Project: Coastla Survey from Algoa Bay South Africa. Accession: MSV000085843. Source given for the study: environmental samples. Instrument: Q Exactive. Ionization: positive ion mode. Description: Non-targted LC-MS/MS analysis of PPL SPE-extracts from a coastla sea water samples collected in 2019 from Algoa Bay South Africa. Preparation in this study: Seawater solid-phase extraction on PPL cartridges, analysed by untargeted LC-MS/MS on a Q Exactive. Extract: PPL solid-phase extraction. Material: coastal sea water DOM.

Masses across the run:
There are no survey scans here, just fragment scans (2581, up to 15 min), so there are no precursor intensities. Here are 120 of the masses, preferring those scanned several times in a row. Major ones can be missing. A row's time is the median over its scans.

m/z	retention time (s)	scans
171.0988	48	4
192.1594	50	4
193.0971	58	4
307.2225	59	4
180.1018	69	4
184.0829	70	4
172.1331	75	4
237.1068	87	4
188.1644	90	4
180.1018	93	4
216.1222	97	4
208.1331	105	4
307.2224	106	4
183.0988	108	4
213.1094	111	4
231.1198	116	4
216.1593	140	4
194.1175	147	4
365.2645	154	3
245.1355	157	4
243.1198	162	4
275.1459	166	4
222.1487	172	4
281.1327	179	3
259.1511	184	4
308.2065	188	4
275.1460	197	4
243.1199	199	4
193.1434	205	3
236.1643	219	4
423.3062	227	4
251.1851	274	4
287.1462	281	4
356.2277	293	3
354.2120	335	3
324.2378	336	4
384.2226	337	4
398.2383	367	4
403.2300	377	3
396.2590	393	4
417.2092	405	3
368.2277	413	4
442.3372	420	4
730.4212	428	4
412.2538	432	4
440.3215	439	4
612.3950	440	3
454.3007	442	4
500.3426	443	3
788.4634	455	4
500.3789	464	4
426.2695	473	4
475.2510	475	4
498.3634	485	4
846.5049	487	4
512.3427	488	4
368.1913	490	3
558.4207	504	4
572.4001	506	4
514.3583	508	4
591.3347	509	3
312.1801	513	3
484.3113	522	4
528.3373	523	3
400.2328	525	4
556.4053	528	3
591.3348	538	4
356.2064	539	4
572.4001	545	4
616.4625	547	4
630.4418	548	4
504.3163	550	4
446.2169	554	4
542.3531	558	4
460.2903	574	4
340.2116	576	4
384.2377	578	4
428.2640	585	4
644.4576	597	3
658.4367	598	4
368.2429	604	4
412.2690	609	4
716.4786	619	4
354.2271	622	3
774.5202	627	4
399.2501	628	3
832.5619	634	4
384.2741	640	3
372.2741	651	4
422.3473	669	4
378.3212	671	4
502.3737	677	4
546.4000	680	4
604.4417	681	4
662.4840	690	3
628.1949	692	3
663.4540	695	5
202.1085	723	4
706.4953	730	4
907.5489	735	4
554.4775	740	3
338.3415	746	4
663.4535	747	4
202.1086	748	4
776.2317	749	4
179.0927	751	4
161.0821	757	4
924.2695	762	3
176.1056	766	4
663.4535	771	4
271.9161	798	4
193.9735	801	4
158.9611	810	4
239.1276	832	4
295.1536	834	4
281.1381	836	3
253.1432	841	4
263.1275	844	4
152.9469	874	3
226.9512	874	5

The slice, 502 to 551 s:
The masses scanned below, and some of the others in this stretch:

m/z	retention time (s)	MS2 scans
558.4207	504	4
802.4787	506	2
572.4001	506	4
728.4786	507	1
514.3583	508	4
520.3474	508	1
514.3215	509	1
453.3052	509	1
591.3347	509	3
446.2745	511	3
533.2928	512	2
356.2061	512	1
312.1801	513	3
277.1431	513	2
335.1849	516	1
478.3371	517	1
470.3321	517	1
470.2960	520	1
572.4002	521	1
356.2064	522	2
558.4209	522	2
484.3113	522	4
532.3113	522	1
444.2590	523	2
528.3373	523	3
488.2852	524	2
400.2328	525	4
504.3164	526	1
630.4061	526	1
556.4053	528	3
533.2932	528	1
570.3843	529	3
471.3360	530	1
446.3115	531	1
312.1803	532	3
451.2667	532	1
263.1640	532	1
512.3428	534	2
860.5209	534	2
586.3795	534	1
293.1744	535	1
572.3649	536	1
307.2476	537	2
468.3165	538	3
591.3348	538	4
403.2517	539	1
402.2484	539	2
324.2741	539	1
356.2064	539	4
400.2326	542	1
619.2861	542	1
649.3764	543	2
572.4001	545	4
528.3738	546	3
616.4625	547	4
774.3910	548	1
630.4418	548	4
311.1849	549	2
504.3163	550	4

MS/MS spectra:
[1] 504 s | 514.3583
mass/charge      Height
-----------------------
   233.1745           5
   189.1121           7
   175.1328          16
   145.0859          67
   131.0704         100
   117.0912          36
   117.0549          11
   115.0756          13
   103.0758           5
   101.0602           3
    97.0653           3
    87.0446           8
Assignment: Ion C24H52NO10+, likely [M+NH4]+ of C24H48O10; structure open. Confidence 0.93. Class: Organooxygen compounds.
Fragment ions: 233.1745: C12H25O4+ | 189.1121: C9H17O4+ | 175.1328: C9H19O3+ | 145.0859: C7H13O3+ | 131.0704: C6H11O3+ | 117.0912: C6H13O2+ | 117.0549: C5H9O3+ | 115.0756: C6H11O2+ | 103.0758: C5H11O2+ | 87.0446: C4H7O2+
Possible structures for C24H48O10 [M+NH4]+ (probability): 13% CC(O)COC(C)COC(C)COC(C)COC(C)COC(C)COC(C)COC(C)C(=O)O (in silico) | 10% CC(O)COC(C)COC(C)COC(C)COC(C)COC(C)COC(C)COCCC(=O)O | 4% CC(O)COC(C)COC(C)COC(C)C(=O)OC(C)COC(C)COC(C)COC(C)CO | 73% none of these

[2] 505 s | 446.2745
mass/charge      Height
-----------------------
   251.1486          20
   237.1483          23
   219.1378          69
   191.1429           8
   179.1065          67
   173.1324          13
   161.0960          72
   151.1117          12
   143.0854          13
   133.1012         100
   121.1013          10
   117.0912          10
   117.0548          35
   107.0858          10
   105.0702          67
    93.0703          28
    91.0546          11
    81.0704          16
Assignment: Ion formula C22H40NO8+; adduct and structure open. Confidence 0.92.
Fragment ions: 251.1486: C11H23O6+ | 237.1483: C14H21O3+ | 219.1378: C14H19O2+ | 191.1429: C13H19O+ | 179.1065: C11H15O2+ | 173.1324: C13H17+ | 161.0960: C11H13O+ | 151.1117: C10H15O+ | 143.0854: C11H11+ | 133.1012: C10H13+ | 121.1013: C9H13+ | 117.0912: C6H13O2+ | 117.0548: C5H9O3+ | 107.0858: C8H11+ | 105.0702: C8H9+ | 93.0703: C7H9+ | 91.0546: C7H7+ | 81.0704: C6H9+

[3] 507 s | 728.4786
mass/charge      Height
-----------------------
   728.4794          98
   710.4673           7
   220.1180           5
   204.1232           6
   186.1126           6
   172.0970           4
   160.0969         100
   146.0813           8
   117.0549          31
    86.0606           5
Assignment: Formula candidates: C35H70NO14+ 0.61; C39H72NO7P2+ 0.38. Under C35H70NO14+: fragment formulas: 710.4673 C35H68NO13+, 220.1180 C9H18NO5+, 204.1232 C9H18NO4+, 186.1126 C9H16NO3+, 160.0969 C7H14NO3+, 146.0813 C6H12NO3+, 117.0549 C5H9O3+, 86.0606 C4H8NO+.

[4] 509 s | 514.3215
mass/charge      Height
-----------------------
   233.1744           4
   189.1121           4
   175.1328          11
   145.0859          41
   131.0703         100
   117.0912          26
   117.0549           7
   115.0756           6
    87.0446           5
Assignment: Ion C23H48NO11+, likely [M+NH4]+ of C23H44O11; structure open. Confidence 0.97.
Fragment ions: 233.1744: C12H25O4+ | 189.1121: C9H17O4+ | 175.1328: C9H19O3+ | 145.0859: C7H13O3+ | 131.0703: C6H11O3+ | 117.0912: C6H13O2+ | 117.0549: C5H9O3+ | 115.0756: C6H11O2+ | 87.0446: C4H7O2+
Possible structures for C23H44O11 [M+NH4]+ (probability): 17% C=COCCOCCOCCOCCOCCOCCOCCOCCOCCC(=O)OCC | 4% C=CCOCCOCCOCCOCCOCCOCCOCCOCCOCCC(=O)OC | 79% none of these

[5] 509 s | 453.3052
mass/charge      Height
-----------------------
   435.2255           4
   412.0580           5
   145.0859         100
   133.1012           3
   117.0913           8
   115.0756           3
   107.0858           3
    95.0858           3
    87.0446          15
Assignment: Ion formula probably C22H45O9+. Confidence 0.53.
Fragment ions: 145.0859: C7H13O3+ | 117.0913: C6H13O2+ | 87.0446: C4H7O2+

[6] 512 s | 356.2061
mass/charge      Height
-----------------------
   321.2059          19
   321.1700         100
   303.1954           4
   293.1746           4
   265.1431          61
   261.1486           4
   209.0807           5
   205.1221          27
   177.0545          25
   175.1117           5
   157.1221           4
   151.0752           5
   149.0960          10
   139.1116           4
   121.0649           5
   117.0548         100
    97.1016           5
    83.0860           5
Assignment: Ion C18H30NO6+, likely [M+NH4]+ of C18H26O6; structure open. Confidence 0.96.
Fragment ions: 321.1700: C18H25O5+ (H2O + NH3 lost) | 265.1431: C15H21O4+ (C3H9NO2 lost) | 261.1486: C16H21O3+ | 209.0807: C11H13O4+ | 205.1221: C13H17O2+ | 177.0545: C10H9O3+ | 175.1117: C12H15O+ | 151.0752: C9H11O2+ | 149.0960: C10H13O+ | 139.1116: C9H15O+ | 121.0649: C8H9O+ | 117.0548: C5H9O3+ | 97.1016: C7H13+ | 83.0860: C6H11+

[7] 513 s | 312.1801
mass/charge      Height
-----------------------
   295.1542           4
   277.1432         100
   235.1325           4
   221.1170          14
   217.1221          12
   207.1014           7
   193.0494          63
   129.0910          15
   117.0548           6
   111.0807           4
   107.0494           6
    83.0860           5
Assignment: Ion C16H26NO5+, likely [M+NH4]+ of C16H22O5; structure open. Confidence 0.99.
Fragment ions: 277.1432: C16H21O4+ (H2O + NH3 lost) | 221.1170: C13H17O3+ (C3H9NO2 lost) | 217.1221: C14H17O2+ | 207.1014: C12H15O3+ | 129.0910: C7H13O2+ | 117.0548: C5H9O3+ | 111.0807: C7H11O+ | 107.0494: C7H7O+ | 83.0860: C6H11+

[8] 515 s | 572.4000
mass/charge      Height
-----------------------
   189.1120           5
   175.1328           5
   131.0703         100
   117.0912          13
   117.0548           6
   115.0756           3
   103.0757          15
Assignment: Ion C27H58NO11+, likely [M+NH4]+ of C27H54O11; structure open. Confidence 0.99. Class: Organooxygen compounds.
Fragment ions: 189.1120: C9H17O4+ | 175.1328: C9H19O3+ | 131.0703: C6H11O3+ | 117.0912: C6H13O2+ | 117.0548: C5H9O3+ | 103.0757: C5H11O2+
Possible structures for C27H54O11 [M+NH4]+ (probability): 21% CC(O)COC(C)COC(C)COC(C)COC(C)COC(C)COC(C)COC(C)COC(C)C(=O)O (in silico) | 6% CC(O)COC(C)COC(C)COC(C)C(=O)OC(C)COC(C)COC(C)COC(C)COC(C)CO | 4% CC(O)COC(C)COC(C)COC(C)COC(C)COC(C)COC(C)COC(C)COCCC(=O)O | 69% none of these

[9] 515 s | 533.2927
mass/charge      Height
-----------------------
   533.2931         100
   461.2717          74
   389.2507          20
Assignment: Ion C24H46NaO11+, likely [M+Na]+ of C24H46O11; structure open. Confidence 0.75.
Fragment ions: 533.2931: precursor | 461.2717: C21H42NaO9+ (C3H4O2 lost) | 389.2507: C18H38NaO7+

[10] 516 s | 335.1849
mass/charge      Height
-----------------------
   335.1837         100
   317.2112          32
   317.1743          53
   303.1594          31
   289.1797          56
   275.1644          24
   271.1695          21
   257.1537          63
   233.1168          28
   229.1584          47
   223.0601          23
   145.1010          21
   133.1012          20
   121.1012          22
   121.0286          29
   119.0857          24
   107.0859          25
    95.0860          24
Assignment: Ion formula C19H27O5+; adduct and structure open. Confidence 1.00.
Fragment ions: 335.1837: precursor | 317.1743: C19H25O4+ (H2O lost) | 303.1594: C18H23O4+ (CH4O lost) | 289.1797: C18H25O3+ (CH2O2 lost) | 275.1644: C17H23O3+ (C2H4O2 lost) | 271.1695: C18H23O2+ (CH2O2 + H2O lost) | 257.1537: C17H21O2+ (C2H6O3 lost) | 233.1168: C14H17O3+ | 229.1584: C16H21O+ | 223.0601: C11H11O5+ | 145.1010: C11H13+ | 133.1012: C10H13+ | 121.1012: C9H13+ | 121.0286: C7H5O2+ | 119.0857: C9H11+ | 107.0859: C8H11+ | 95.0860: C7H11+

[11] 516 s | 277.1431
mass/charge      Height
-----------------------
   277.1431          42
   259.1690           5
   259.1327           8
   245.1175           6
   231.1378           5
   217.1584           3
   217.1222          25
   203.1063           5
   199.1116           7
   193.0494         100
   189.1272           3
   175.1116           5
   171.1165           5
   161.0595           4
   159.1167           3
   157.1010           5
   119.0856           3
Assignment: Ion formula C16H21O4+; adduct and structure open. Confidence 0.99.
Fragment ions: 277.1431: precursor | 259.1327: C16H19O3+ (H2O lost) | 245.1175: C15H17O3+ (CH4O lost) | 231.1378: C15H19O2+ (CH2O2 lost) | 217.1222: C14H17O2+ (C2H4O2 lost) | 203.1063: C13H15O2+ (C3H6O2 lost) | 199.1116: C14H15O+ (C2H6O3 lost) | 193.0494: C10H9O4+ (C6H12 lost) | 175.1116: C12H15O+ | 171.1165: C13H15+ | 157.1010: C12H13+

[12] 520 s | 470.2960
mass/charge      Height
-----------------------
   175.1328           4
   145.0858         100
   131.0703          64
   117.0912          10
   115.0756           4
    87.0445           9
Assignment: Ion C21H44NO10+, likely [M+NH4]+ of C21H40O10; structure open. Confidence 0.85.
Fragment ions: 175.1328: C9H19O3+ | 145.0858: C7H13O3+ | 131.0703: C6H11O3+ | 117.0912: C6H13O2+ | 87.0445: C4H7O2+
Possible structures for C21H40O10 [M+NH4]+ (probability): 19% C=COCCOCCOCCOCCOCCOCCOCCOCCC(=O)OCC | 81% none of these

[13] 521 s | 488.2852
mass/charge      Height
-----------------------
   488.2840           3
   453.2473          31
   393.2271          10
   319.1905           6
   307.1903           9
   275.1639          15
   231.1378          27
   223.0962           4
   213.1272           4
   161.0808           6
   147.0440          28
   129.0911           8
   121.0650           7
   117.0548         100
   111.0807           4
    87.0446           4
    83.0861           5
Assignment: Ion C24H42NO9+, likely [M+NH4]+ of C24H38O9; structure open. Confidence 0.90.
Fragment ions: 488.2840: precursor | 453.2473: C24H37O8+ (H2O + NH3 lost) | 393.2271: C22H33O6+ | 307.1903: C18H27O4+ | 231.1378: C15H19O2+ | 213.1272: C15H17O+ | 161.0808: C7H13O4+ | 147.0440: C9H7O2+ | 129.0911: C7H13O2+ | 121.0650: C8H9O+ | 117.0548: C5H9O3+ | 111.0807: C7H11O+ | 83.0861: C6H11+

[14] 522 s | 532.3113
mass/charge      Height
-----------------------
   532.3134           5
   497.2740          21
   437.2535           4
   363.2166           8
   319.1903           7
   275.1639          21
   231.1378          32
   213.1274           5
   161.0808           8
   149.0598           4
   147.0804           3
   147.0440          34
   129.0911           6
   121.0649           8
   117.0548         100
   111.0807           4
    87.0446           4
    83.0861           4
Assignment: Ion C26H46NO10+, likely [M+NH4]+ of C26H42O10; structure open. Confidence 0.95.
Fragment ions: 532.3134: precursor | 497.2740: C26H41O9+ (H2O + NH3 lost) | 437.2535: C24H37O7+ | 275.1639: C17H23O3+ | 231.1378: C15H19O2+ | 213.1274: C15H17O+ | 161.0808: C7H13O4+ | 147.0440: C9H7O2+ | 129.0911: C7H13O2+ | 121.0649: C8H9O+ | 117.0548: C5H9O3+ | 83.0861: C6H11+

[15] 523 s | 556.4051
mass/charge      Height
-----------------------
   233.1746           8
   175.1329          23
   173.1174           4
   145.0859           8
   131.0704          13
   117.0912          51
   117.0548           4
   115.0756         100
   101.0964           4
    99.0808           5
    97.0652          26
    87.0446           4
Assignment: Ion C27H58NO10+, likely [M+NH4]+ of C27H54O10; structure open. Confidence 0.96.
Fragment ions: 233.1746: C12H25O4+ | 175.1329: C9H19O3+ | 173.1174: C9H17O3+ | 145.0859: C7H13O3+ | 131.0704: C6H11O3+ | 117.0912: C6H13O2+ | 115.0756: C6H11O2+ | 99.0808: C6H11O+ | 97.0652: C6H9O+ | 87.0446: C4H7O2+

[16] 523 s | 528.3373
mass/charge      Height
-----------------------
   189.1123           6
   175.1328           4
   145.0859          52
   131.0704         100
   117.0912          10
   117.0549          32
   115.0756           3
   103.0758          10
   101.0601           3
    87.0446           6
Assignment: Ion C24H50NO11+, likely [M+NH4]+ of C24H46O11; structure open. Confidence 0.91.
Fragment ions: 189.1123: C9H17O4+ | 175.1328: C9H19O3+ | 145.0859: C7H13O3+ | 131.0704: C6H11O3+ | 117.0912: C6H13O2+ | 117.0549: C5H9O3+ | 103.0758: C5H11O2+ | 87.0446: C4H7O2+

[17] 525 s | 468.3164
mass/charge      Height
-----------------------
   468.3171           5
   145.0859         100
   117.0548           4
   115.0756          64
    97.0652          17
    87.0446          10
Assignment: Best formula C22H42O9 as [M+NH4]+; not identified further.
Fragment ions: 468.3171: precursor | 145.0859: C7H13O3+ | 117.0548: C5H9O3+ | 115.0756: C6H11O2+ | 97.0652: C6H9O+ | 87.0446: C4H7O2+

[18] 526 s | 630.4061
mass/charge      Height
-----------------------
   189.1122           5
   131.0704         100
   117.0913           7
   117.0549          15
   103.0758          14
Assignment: Ion formula probably C29H60NO13+. Confidence 0.51.
Fragment ions: 189.1122: C9H17O4+ | 131.0704: C6H11O3+ | 117.0913: C6H13O2+ | 117.0549: C5H9O3+ | 103.0758: C5H11O2+

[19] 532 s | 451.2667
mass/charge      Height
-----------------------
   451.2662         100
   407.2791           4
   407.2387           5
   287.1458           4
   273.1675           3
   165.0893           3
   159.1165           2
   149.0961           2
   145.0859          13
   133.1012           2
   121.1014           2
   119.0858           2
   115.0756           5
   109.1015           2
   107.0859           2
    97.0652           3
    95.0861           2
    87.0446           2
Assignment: Small ions: 159.1165 C12H15+, 149.0961 C10H13O+, 145.0859 C7H13O3+, 133.1012 C10H13+, 121.1014 C9H13+, 119.0858 C9H11+, 115.0756 C6H11O2+, 109.1015 C8H13+, 107.0859 C8H11+, 97.0652 C6H9O+.

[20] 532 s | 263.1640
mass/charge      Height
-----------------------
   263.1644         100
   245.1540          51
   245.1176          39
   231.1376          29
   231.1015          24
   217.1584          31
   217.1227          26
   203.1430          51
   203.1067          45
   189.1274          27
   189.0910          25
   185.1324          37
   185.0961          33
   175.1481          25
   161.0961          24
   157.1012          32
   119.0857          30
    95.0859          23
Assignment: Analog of parthenolide (C=C1C(=O)OC2C1CCC(C)=CCCC1(C)OC21); mass difference +14.0157, +CH2. (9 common, 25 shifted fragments) That gives C16H22O3 ([M+H]+). Treat the relationship as a lead only.
Fragment ions: 263.1644: precursor | 245.1540: C16H21O2+ (H2O lost) | 231.1376: C15H19O2+ (CH4O lost) | 217.1584: C15H21O+ (CH2O2 lost) | 217.1227: C14H17O2+ (C2H6O lost) | 203.1430: C14H19O+ (C2H4O2 lost) | 203.1067: C13H15O2+ (C3H8O lost) | 189.1274: C13H17O+ (C3H6O2 lost) | 189.0910: C12H13O2+ (C4H10O lost) | 185.1324: C14H17+ (C2H6O3 lost) | 185.0961: C13H13O+ | 175.1481: C13H19+ (C3H4O3 lost) | 161.0961: C11H13O+ | 157.1012: C12H13+ | 119.0857: C9H11+ | 95.0859: C7H11+

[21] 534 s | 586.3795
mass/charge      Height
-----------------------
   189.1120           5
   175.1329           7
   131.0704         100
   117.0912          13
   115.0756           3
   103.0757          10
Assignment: Ion C27H56NO12+, likely [M+NH4]+ of C27H52O12; structure open. Confidence 0.96.
Fragment ions: 189.1120: C9H17O4+ | 175.1329: C9H19O3+ | 131.0704: C6H11O3+ | 117.0912: C6H13O2+ | 103.0757: C5H11O2+

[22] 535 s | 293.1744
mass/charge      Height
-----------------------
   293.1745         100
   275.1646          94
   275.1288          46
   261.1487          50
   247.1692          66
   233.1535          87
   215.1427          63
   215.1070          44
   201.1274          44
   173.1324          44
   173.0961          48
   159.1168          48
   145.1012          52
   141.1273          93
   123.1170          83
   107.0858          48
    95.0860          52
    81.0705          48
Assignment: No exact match. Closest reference: parthenolide, C=C1C(=O)OC2C1CCC(C)=CCCC1(C)OC21 ([M+H]+ 249.1485), shifted by +44.0262 (+C2H4O). 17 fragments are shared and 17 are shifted. So [M+H]+ of C17H24O4. The link is tentative.
Fragment ions: 293.1745: precursor | 275.1646: C17H23O3+ (H2O lost) | 247.1692: C16H23O2+ (CH2O2 lost) | 233.1535: C15H21O2+ (C2H4O2 lost) | 215.1427: C15H19O+ (C2H6O3 lost) | 215.1070: C14H15O2+ | 201.1274: C14H17O+ (C3H8O3 lost) | 173.0961: C12H13O+ | 159.1168: C12H15+ | 145.1012: C11H13+ | 107.0858: C8H11+ | 95.0860: C7H11+ | 81.0705: C6H9+

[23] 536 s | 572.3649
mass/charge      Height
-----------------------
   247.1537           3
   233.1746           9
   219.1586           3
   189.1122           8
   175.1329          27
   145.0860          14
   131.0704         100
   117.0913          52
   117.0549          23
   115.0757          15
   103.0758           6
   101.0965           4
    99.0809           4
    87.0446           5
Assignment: Ion C26H54NO12+, likely [M+NH4]+ of C26H50O12; structure open. Confidence 0.96.
Fragment ions: 233.1746: C12H25O4+ | 189.1122: C9H17O4+ | 175.1329: C9H19O3+ | 145.0860: C7H13O3+ | 131.0704: C6H11O3+ | 117.0913: C6H13O2+ | 117.0549: C5H9O3+ | 115.0757: C6H11O2+ | 103.0758: C5H11O2+ | 99.0809: C6H11O+ | 87.0446: C4H7O2+
Possible structures for C26H50O12 [M+NH4]+ (probability): 11% C=CCOCCOCCOCCOCCOCCOCCOCCOCCOCCOCCC(=O)OCC | 5% CCOC(=O)CCOCCOCCOCCOCCOCCOCCOCCOCCC(=O)OC(C)(C)C | 84% none of these

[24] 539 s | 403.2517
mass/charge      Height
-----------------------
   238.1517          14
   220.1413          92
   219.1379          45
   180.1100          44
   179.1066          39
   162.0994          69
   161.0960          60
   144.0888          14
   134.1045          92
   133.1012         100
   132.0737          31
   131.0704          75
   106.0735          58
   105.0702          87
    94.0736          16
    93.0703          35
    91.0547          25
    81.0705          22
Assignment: Ion C20H36NO7+, likely [M+NH4]+ of C20H32O7; structure open. What was isolated is the M+1 isotope of that ion. Confidence 0.86.

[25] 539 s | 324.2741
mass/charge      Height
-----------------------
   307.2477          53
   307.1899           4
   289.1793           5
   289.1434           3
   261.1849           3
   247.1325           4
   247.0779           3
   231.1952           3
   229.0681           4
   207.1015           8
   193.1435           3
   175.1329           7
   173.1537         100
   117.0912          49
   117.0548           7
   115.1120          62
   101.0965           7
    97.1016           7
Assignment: Ion C16H38NO5+, likely [M+NH4]+ of C16H34O5; structure open. Confidence 0.97. Class: Organooxygen compounds.
Fragment ions: 307.2477: C16H35O5+ (NH3 lost) | 175.1329: C9H19O3+ | 173.1537: C10H21O2+ | 117.0912: C6H13O2+ | 117.0548: C5H9O3+ | 115.1120: C7H15O+ | 101.0965: C6H13O+ | 97.1016: C7H13+
Possible structures for C16H34O5 [M+NH4]+ (probability): 45% CCCCOCC(C)OCC(C)OCC(C)OCC(C)O | 16% 3-[3-[3-(3-butoxypropoxy)propoxy]propoxy]propan-1-ol, CCCCOCCCOCCCOCCCOCCCO | 4% 2-[2-[2-(2-butoxypropoxy)propoxy]propoxy]propan-1-ol, CCCCOC(C)COC(C)COC(C)COC(C)CO | 35% none of these

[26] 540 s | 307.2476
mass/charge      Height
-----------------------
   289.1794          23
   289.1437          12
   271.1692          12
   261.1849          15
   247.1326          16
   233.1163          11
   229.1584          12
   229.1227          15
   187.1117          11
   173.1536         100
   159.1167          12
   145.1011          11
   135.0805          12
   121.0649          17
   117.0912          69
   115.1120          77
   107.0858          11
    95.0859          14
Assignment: Appears at about the same time as scan 25, and the two masses fit one molecule, C16H34O5, as [M+NH4]+ there and [M+H]+ here. The ion is then C16H35O5+.
Fragment ions: 173.1536: C10H21O2+ | 159.1167: C12H15+ | 145.1011: C11H13+ | 135.0805: C9H11O+ | 121.0649: C8H9O+ | 117.0912: C6H13O2+ | 115.1120: C7H15O+ | 107.0858: C8H11+ | 95.0859: C7H11+
Possible structures for C16H34O5 [M+H]+ (probability): 9% CCCCOCC(C)OCC(C)OCC(C)OCC(C)O | 4% 2-[2-[2-(2-butoxypropoxy)propoxy]propoxy]propan-1-ol, CCCCOC(C)COC(C)COC(C)COC(C)CO | 87% none of these

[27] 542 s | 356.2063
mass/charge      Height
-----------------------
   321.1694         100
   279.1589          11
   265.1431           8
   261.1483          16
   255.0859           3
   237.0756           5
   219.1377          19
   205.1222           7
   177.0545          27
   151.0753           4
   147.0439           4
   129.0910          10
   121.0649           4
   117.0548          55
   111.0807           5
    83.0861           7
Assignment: Ion C18H30NO6+, likely [M+NH4]+ of C18H26O6; structure open. Confidence 0.98.
Fragment ions: 321.1694: C18H25O5+ (H2O + NH3 lost) | 279.1589: C16H23O4+ (C2H7NO2 lost) | 265.1431: C15H21O4+ (C3H9NO2 lost) | 261.1483: C16H21O3+ | 219.1377: C14H19O2+ | 205.1222: C13H17O2+ | 177.0545: C10H9O3+ | 147.0439: C9H7O2+ | 129.0910: C7H13O2+ | 121.0649: C8H9O+ | 117.0548: C5H9O3+ | 111.0807: C7H11O+ | 83.0861: C6H11+

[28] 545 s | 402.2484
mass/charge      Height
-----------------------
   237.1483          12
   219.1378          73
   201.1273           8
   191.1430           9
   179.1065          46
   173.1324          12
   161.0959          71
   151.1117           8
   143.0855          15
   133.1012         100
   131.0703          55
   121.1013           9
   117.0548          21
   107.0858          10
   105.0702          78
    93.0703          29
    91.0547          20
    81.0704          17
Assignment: Ion C20H36NO7+, likely [M+NH4]+ of C20H32O7; structure open. Confidence 0.97.
Fragment ions: 237.1483: C14H21O3+ | 219.1378: C14H19O2+ | 201.1273: C14H17O+ | 191.1430: C13H19O+ | 179.1065: C11H15O2+ | 173.1324: C13H17+ | 161.0959: C11H13O+ | 151.1117: C10H15O+ | 143.0855: C11H11+ | 133.1012: C10H13+ | 131.0703: C6H11O3+ | 121.1013: C9H13+ | 117.0548: C5H9O3+ | 107.0858: C8H11+ | 105.0702: C8H9+ | 93.0703: C7H9+ | 91.0547: C7H7+ | 81.0704: C6H9+

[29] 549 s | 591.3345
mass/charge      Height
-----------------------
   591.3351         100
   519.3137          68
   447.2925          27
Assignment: This mass peaks at the same time as that of scan 21, and the two masses fit one molecule, C27H52O12, as [M+NH4]+ there and [M+Na]+ here. That would make the ion C27H52NaO12+.
Fragment ions: 591.3351: precursor | 519.3137: C24H48NaO10+ (C3H4O2 lost) | 447.2925: C21H44NaO8+

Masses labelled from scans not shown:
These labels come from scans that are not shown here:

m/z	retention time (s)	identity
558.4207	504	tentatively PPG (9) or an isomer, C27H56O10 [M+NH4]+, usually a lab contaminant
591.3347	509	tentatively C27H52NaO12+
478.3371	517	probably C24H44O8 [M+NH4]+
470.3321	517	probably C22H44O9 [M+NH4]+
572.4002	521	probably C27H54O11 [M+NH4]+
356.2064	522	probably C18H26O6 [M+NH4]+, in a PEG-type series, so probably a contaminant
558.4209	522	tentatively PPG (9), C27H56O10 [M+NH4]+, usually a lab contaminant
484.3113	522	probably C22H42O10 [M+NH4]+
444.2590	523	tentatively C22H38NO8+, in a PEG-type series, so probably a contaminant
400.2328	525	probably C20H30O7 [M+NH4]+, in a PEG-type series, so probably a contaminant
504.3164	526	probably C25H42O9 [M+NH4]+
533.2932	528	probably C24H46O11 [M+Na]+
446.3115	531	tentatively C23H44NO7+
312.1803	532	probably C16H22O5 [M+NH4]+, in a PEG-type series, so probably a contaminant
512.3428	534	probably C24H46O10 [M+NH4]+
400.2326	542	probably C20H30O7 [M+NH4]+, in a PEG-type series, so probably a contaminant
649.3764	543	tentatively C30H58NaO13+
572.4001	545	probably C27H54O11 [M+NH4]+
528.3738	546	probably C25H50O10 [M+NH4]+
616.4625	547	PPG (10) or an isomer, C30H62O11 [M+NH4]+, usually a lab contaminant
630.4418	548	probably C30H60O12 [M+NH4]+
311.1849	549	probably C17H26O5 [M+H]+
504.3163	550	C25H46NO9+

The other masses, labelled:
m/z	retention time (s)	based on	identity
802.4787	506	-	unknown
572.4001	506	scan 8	probably C27H54O11 [M+NH4]+
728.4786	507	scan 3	unknown
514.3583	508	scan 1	probably C24H48O10 [M+NH4]+
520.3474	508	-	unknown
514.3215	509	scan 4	probably C23H44O11 [M+NH4]+
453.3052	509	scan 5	tentatively C22H45O9+
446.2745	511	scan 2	C22H40NO8+
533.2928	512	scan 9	probably C24H46O11 [M+Na]+
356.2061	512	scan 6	probably C18H26O6 [M+NH4]+, in a PEG-type series, so probably a contaminant
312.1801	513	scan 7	probably C16H22O5 [M+NH4]+, in a PEG-type series, so probably a contaminant
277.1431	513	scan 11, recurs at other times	C16H21O4+ (perhaps background, or a peak's tail)
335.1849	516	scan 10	C19H27O5+
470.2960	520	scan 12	probably C21H40O10 [M+NH4]+
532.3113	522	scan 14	probably C26H42O10 [M+NH4]+, in a PEG-type series, so probably a contaminant
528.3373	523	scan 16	probably C24H46O11 [M+NH4]+
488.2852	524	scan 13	probably C24H38O9 [M+NH4]+, in a PEG-type series, so probably a contaminant
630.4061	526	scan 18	tentatively C29H60NO13+
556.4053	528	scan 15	probably C27H54O10 [M+NH4]+
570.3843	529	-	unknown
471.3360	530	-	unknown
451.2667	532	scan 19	unknown
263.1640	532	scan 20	probably C16H22O3 [M+H]+
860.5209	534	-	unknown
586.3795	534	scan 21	probably C27H52O12 [M+NH4]+
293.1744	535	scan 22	probably C17H24O4 [M+H]+
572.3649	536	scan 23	probably C26H50O12 [M+NH4]+
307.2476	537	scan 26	probably C16H34O5 [M+H]+
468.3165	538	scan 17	probably C22H42O9 [M+NH4]+
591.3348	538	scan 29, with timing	probably [M+Na]+ of the molecule that gives 586.3795 (C27H52O12)
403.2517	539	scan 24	perhaps an isotope peak of C20H36NO7+
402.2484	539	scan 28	probably C20H32O7 [M+NH4]+
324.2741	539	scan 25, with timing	probably [M+NH4]+ of the molecule that gives 307.2476 (C16H34O5)
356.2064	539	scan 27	probably C18H26O6 [M+NH4]+, in a PEG-type series, so probably a contaminant
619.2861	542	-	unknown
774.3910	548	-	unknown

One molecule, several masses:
- At 534 s, 2 masses probably come from one molecule, C27H52O12: 586.3795 [M+NH4]+ and 591.3348 [M+Na]+.
- At 537 s, 2 masses probably come from one molecule, C16H34O5: 307.2476 [M+H]+ and 324.2741 [M+NH4]+.